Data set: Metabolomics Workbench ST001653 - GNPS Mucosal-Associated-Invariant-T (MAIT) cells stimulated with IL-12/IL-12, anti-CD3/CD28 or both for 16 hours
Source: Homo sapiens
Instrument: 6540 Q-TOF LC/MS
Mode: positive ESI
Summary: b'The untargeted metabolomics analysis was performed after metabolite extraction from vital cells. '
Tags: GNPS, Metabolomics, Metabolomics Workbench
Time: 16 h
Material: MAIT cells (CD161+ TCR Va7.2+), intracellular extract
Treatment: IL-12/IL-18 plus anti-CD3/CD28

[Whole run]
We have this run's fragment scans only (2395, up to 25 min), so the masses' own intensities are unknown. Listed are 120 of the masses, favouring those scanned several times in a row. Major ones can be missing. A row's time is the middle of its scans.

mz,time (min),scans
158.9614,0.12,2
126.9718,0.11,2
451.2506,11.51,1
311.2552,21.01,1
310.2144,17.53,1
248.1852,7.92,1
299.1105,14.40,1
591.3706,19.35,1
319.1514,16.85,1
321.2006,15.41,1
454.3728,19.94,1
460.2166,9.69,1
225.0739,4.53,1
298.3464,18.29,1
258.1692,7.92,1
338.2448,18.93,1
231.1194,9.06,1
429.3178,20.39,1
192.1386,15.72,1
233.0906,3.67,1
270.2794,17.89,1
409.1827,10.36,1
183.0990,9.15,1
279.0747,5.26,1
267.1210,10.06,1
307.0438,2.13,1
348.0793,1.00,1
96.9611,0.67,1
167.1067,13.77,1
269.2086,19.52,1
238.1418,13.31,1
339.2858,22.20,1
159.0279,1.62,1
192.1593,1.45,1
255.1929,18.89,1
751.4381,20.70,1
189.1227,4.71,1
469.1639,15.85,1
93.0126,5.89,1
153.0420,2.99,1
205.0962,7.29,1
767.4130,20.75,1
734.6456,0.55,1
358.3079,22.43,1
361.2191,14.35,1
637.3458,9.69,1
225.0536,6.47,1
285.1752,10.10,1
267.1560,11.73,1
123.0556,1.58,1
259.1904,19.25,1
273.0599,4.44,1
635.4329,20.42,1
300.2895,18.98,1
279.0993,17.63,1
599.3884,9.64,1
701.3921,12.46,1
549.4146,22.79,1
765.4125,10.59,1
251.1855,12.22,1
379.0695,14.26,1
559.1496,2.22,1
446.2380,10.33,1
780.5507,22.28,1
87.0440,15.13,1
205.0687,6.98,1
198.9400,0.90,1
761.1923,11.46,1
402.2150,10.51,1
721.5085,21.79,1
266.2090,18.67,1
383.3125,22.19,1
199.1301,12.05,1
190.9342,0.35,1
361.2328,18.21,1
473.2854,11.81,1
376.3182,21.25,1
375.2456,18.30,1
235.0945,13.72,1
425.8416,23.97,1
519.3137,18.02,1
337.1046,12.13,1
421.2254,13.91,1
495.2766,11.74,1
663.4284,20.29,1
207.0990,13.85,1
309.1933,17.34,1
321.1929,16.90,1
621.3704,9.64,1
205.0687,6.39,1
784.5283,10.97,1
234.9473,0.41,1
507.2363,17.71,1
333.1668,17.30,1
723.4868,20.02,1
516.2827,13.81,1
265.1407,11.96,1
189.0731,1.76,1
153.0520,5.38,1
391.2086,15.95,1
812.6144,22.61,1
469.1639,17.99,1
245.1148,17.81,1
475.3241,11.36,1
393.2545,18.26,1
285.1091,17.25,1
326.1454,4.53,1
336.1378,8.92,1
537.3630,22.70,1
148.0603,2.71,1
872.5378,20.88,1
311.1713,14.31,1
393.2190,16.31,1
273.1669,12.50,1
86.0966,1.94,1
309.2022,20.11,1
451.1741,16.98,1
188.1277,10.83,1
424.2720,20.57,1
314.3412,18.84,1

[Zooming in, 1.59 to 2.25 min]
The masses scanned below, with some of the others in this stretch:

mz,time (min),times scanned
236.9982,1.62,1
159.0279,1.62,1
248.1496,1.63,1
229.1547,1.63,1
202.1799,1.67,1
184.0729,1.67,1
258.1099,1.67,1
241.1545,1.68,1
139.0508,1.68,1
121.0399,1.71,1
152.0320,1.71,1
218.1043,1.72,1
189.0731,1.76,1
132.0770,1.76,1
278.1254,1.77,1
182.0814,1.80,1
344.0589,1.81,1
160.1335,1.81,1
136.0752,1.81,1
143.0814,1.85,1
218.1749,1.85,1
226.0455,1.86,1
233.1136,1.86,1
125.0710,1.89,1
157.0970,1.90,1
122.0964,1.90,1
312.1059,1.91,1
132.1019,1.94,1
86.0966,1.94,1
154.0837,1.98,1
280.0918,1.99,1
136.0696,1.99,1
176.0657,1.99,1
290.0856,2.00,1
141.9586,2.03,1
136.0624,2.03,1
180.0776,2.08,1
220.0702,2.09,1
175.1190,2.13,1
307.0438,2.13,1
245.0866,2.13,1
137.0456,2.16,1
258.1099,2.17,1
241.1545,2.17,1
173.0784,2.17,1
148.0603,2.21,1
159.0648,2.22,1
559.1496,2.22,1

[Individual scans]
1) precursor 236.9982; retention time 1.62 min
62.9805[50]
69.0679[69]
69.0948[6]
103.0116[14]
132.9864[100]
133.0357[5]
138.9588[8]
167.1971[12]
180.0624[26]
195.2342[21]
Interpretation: Reads as inorganic or metal-containing ion. This scan alone may not settle the call.

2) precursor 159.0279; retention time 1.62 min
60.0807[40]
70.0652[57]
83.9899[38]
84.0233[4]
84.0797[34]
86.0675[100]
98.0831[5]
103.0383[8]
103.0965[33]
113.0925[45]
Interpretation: Small ions: 103.0383 C4H7O3+.

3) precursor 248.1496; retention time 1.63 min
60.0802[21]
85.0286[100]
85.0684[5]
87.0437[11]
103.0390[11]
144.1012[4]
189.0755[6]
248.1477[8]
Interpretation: C11H21NO5, seen as [M+H]+: CAR 4:0;O.

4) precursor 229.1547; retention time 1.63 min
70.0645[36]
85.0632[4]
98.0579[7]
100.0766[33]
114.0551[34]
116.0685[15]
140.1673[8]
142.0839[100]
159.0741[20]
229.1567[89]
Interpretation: Small ions: 114.0551 C5H8NO2+, 70.0645 C4H8N+. Commonly read as 70.0645 (proline immonium), though other structures fit.

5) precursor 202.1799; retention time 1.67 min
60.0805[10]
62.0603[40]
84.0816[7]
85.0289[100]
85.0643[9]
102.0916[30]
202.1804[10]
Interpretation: [M+H]+ of C11H23NO2; a weak lead is 4-Hydroxy-1-(2-hydroxyethyl)-2,2,6,6-tetramethylpiperidine, CC1(C)CC(O)CC(C)(C)N1CCO or something close to it.
Chance of each structure for C11H23NO2 [M+H]+:
0.37 4-Hydroxy-1-(2-hydroxyethyl)-2,2,6,6-tetramethylpiperidine, CC1(C)CC(O)CC(C)(C)N1CCO
0.09 1-(2-hydroxyethyl)-2,2,5,5-tetramethylpiperidin-4-ol, CC1(C)CN(CCO)C(C)(C)CC1O
0.04 1-hydroxy-2,2,6-trimethyl-6-propylpiperidin-4-ol, CCCC1(C)CC(O)CC(C)(C)N1O
0.03 1-(2-hydroxyethyl)-2,2,5,6-tetramethylpiperidin-4-ol, CC1C(O)CC(C)(C)N(CCO)C1C
0.03 1-(2-hydroxyethyl)-2,2,6,6-tetramethylpiperidin-3-ol, CC1(C)CCC(O)C(C)(C)N1CCO
0.44 other

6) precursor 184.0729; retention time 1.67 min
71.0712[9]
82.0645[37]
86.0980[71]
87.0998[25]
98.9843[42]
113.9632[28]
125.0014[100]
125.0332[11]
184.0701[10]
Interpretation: The ion is C5H15NO4P+. This scan alone may not settle the call. Much of the strong signal is not assigned to this ion.

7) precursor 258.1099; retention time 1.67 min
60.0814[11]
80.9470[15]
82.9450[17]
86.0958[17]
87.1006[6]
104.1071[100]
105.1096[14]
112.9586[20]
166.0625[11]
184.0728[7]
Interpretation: The ion is C8H21NO6P+.

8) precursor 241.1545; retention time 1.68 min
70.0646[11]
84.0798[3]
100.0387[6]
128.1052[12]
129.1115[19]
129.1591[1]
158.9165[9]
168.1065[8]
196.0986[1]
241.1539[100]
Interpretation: Best ion formula, uncertain: C12H21N2O3+.

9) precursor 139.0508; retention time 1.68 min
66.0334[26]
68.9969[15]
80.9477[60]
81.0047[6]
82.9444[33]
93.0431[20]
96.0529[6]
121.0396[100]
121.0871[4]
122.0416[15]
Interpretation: Likely formula C6H6N2O2 ([M+H]+, ion C6H7N2O2+).
Chance of each structure for C6H6N2O2 [M+H]+:
0.42 Urocanic acid, O=C(O)C=Cc1cnc[nH]1
0.10 2-(1H-pyrimidin-6-ylidene)acetic acid, O=C(O)C=C1C=CN=CN1
0.05 N=C1N=CC=CC1C(=O)O (in silico)
0.43 other

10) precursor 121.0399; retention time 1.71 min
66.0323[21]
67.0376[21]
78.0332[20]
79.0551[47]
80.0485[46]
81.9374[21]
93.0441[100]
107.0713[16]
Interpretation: Neutral losses: CO to 93.0441, HNCO to 78.0332. The ion is C6H5N2O+. This scan alone may not settle the call. Much of the strong signal is not assigned to this ion.

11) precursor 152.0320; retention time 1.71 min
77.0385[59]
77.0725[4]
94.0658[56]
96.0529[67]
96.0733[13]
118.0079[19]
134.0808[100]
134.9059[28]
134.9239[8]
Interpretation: Unassigned.

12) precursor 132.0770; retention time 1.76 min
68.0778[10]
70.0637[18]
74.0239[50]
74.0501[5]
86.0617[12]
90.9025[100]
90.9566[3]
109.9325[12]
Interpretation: Best ion formula, uncertain: C4H10N3O2+. Much of the strong signal is not assigned to this ion.

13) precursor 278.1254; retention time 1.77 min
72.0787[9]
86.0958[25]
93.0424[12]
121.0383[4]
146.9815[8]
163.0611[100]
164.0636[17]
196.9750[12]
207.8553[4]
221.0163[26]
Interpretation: [M+H]+ of C12H15N5O3, probably Queuine, Nc1nc2[nH]cc(CNC3C=CC(O)C3O)c2c(=O)[nH]1.
Chance of each structure for C12H15N5O3 [M+H]+:
0.84 Queuine, Nc1nc2[nH]cc(CNC3C=CC(O)C3O)c2c(=O)[nH]1
0.03 NC1=NC2=NC=C(CNC3C=CC(O)C3O)C2C(=O)N1
0.13 other

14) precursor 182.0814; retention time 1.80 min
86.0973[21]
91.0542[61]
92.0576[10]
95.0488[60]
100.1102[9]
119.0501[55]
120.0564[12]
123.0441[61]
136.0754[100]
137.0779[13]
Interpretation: Tentative: Tyrosine (C9H11NO3, [M+H]+), NC(Cc1ccc(O)cc1)C(=O)O, or a close isomer.

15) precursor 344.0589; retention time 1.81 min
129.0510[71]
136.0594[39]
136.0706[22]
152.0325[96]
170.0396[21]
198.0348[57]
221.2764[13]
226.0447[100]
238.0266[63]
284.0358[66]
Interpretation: Best ion formula, uncertain: C11H15NNaO10+. This scan alone may not settle the call.

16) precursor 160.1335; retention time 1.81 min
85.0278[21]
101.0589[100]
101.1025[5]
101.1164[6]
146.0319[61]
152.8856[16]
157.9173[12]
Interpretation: The ion is C8H18NO2+.

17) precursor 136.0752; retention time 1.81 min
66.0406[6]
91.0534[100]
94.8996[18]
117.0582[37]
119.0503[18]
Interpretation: The ion is C8H10NO+. Possibly formed in the source.

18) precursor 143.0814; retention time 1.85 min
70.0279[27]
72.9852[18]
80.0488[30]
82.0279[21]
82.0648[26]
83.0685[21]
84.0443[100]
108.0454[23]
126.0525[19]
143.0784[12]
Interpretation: Likely formula C6H10N2O2 ([M+H]+, ion C6H11N2O2+).

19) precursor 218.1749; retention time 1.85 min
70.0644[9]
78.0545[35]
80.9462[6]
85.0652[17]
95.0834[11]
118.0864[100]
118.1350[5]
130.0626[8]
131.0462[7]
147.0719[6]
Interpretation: Likely formula C11H23NO3 ([M+H]+, ion C11H24NO3+). This scan alone may not settle the call.

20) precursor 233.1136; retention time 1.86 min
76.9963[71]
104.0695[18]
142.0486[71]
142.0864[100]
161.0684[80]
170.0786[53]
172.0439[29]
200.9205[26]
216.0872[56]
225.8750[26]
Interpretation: Neutral losses: NH3 to 216.0872. The ion is C9H17N2O5+. This scan alone may not settle the call.

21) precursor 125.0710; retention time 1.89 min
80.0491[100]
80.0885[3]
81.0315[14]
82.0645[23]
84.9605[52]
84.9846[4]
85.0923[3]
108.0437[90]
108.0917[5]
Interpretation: Neutral losses: NH3 to 108.0437, HNCO to 82.0645, CH3NO to 80.0491. Likely formula C6H8N2O ([M+H]+, ion C6H9N2O+).

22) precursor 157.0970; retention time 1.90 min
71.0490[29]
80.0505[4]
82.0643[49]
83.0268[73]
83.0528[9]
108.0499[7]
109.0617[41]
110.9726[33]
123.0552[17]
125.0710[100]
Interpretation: Neutral losses: CH4O to 125.0710, C2H5NO2 to 82.0643. Likely formula C7H12N2O2 ([M+H]+, ion C7H13N2O2+).

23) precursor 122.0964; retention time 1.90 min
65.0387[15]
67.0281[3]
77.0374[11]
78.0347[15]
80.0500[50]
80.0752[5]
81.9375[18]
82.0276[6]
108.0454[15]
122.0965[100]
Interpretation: Likely formula C8H11N ([M+H]+, ion C8H12N+).

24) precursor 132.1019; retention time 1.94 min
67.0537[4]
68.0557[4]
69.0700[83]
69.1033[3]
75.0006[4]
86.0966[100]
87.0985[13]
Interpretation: Neutral losses: CH2O2 to 86.0966. Likely Isoleucine, CCC(C)C(N)C(=O)O or a close isomer (C6H13NO2, [M+H]+). Class: Carboxylic acids and derivatives.

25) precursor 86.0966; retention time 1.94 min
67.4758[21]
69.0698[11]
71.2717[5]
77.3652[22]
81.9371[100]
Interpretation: Neutral losses: NH3 to 69.0698. The ion is C5H12N+. This scan alone may not settle the call. Much of the strong signal is not assigned to this ion.

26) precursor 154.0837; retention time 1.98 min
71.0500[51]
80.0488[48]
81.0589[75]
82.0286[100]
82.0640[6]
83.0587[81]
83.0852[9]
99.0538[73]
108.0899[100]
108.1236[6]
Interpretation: Appears at about the same time as scan 24, and together they fit one molecule, C6H13NO2, as [M+H]+ there and [M+Na]+ here. The ion is then C6H13NNaO2+.

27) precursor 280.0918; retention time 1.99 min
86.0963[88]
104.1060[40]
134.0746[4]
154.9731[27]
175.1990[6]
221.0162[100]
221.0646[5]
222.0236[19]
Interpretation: The ion is C8H20NNaO6P+. Class: Glycerophospholipids. This scan alone may not settle the call.

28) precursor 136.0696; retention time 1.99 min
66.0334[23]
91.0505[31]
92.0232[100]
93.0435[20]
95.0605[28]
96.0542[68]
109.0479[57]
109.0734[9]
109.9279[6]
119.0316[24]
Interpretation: Not annotated.

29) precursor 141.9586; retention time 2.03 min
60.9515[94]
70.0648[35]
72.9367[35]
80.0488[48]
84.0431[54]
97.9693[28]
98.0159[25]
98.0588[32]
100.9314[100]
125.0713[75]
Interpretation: Reads as inorganic or metal-containing ion. This scan alone may not settle the call.

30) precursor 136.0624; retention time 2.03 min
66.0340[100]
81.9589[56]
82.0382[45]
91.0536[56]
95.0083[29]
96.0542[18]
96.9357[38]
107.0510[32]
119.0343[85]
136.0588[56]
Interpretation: Small ions: 91.0536 C7H7+, 66.0340 C4H4N+. Commonly read as 91.0536 (benzyl or tropylium), though other structures fit.

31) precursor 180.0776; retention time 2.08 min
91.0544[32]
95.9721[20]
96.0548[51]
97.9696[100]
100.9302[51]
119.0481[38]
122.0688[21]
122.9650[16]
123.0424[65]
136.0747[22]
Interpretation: Best ion formula, uncertain: C8H10N3O2+. This scan alone may not settle the call.

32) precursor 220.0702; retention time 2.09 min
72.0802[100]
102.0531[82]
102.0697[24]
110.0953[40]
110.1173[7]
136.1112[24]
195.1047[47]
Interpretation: Small ions: 72.0802 C4H10N+.

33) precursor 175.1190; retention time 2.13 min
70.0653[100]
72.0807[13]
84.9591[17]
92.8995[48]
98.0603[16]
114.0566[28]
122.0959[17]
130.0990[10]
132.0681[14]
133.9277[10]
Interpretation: Likely formula C6H14N4O2 ([M+H]+, ion C6H15N4O2+).
Chance of each structure for C6H14N4O2 [M+H]+:
0.43 Arginine, NC(N)=NCCCC(N)C(=O)O
0.57 other

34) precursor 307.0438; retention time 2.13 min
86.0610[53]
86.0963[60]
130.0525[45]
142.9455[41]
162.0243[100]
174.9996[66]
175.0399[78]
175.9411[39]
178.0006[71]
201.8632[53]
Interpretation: Neutral losses: C5H7NO3 to 178.0006. Small ions: 86.0963 C5H12N+. Commonly read as 86.0963 (leucine or isoleucine immonium), though other structures fit.

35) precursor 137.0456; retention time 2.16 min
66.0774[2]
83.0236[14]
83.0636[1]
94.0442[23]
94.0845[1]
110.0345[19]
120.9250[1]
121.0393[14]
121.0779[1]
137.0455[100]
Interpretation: Neutral losses: HCN to 110.0345. The ion is C5H5N4O+.

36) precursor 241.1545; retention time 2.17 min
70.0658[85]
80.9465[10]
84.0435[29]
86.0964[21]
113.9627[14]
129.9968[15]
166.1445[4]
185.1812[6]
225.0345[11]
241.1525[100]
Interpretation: Small ions: 86.0964 C5H12N+, 84.0435 C4H6NO+, 70.0658 C4H8N+. Commonly read as 86.0964 (leucine or isoleucine immonium), 84.0435 (glutamate or glutamine fragment), 70.0658 (proline immonium), though other structures fit. Ranked ion formulas (unconfirmed): C12H21N2O3+ 0.42.

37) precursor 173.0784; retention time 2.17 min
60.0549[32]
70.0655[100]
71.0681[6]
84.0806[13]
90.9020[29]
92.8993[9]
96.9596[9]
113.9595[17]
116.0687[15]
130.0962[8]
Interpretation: Reads as inorganic or metal-containing ion. This scan alone may not settle the call.

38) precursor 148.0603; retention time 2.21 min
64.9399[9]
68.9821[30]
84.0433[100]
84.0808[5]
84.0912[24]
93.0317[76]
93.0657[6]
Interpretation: Neutral losses: CH2O2 + H2O to 84.0433. The ion is C5H10NO4+. Much of the strong signal is not assigned to this ion.

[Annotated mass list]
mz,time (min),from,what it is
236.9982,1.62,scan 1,probably an inorganic or metal-containing ion
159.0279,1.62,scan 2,unknown
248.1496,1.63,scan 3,"putatively CAR 4:0;O, C11H21NO5 [M+H]+"
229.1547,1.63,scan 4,unknown
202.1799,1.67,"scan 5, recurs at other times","tentatively 4-Hydroxy-1-(2-hydroxyethyl)-2,2,6,6-tetramethylpiperidine or an isomer, C11H23NO2 [M+H]+, usually a lab contaminant (perhaps background, or a peak's tail)"
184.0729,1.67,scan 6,probably C5H15NO4P+ (the spectrum may be mixed)
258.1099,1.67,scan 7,C8H21NO6P+
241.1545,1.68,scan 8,tentatively C12H21N2O3+
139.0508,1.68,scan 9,probably C6H6N2O2 [M+H]+
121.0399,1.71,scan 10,probably C6H5N2O+ (the spectrum may be mixed)
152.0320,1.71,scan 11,unknown
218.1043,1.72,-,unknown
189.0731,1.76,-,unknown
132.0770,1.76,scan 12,tentatively C4H10N3O2+ (the spectrum may be mixed)
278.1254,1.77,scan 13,"likely Queuine, C12H15N5O3 [M+H]+"
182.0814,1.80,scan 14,"tentatively Tyrosine or an isomer, C9H11NO3 [M+H]+"
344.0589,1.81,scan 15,tentatively C11H15NNaO10+
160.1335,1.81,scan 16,C8H18NO2+
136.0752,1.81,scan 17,C8H10NO+
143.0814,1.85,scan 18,probably C6H10N2O2 [M+H]+
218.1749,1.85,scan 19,probably C11H23NO3 [M+H]+
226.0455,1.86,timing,probably [M+2Na-H]+ of the molecule that gives 182.0814 (tentatively Tyrosine or an isomer)
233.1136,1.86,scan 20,probably C9H17N2O5+
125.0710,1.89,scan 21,probably C6H8N2O [M+H]+
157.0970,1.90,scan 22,probably C7H12N2O2 [M+H]+
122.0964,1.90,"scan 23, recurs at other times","probably C8H11N [M+H]+ (perhaps background, or a peak's tail)"
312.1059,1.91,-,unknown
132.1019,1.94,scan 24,"likely Isoleucine or an isomer, C6H13NO2 [M+H]+"
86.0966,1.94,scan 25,probably C5H12N+ (the spectrum may be mixed)
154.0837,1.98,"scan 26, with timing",probably [M+Na]+ of the molecule that gives 132.1019 (likely Isoleucine or an isomer)
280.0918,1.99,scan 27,probably C8H20NNaO6P+
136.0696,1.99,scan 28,unknown
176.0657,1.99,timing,probably [M+2Na-H]+ of the molecule that gives 132.1019 (likely Isoleucine or an isomer)
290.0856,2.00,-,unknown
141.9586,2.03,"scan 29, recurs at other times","probably an inorganic or metal-containing ion (perhaps background, or a peak's tail)"
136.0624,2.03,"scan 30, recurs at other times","unknown (perhaps background, or a peak's tail)"
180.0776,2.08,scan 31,tentatively C8H10N3O2+
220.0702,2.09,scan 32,unknown
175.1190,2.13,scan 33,probably C6H14N4O2 [M+H]+
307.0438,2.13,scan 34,unknown
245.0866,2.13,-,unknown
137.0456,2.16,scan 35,probably C5H5N4O+
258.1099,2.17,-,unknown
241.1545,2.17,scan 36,unknown
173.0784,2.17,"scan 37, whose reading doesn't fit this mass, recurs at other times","unknown (perhaps background, or a peak's tail)"
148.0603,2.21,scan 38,probably C5H10NO4+ (the spectrum may be mixed)
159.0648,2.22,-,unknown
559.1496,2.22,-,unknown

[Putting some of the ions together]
- At 1.80 min, 2 masses probably come from one molecule, tentatively Tyrosine or an isomer (C9H11NO3): 182.0814 [M+H]+ and 226.0455 [M+2Na-H]+.
- At 1.94 min, 3 masses probably come from one molecule, likely Isoleucine or an isomer (C6H13NO2): 132.1019 [M+H]+, 154.0837 [M+Na]+ and 176.0657 [M+2Na-H]+.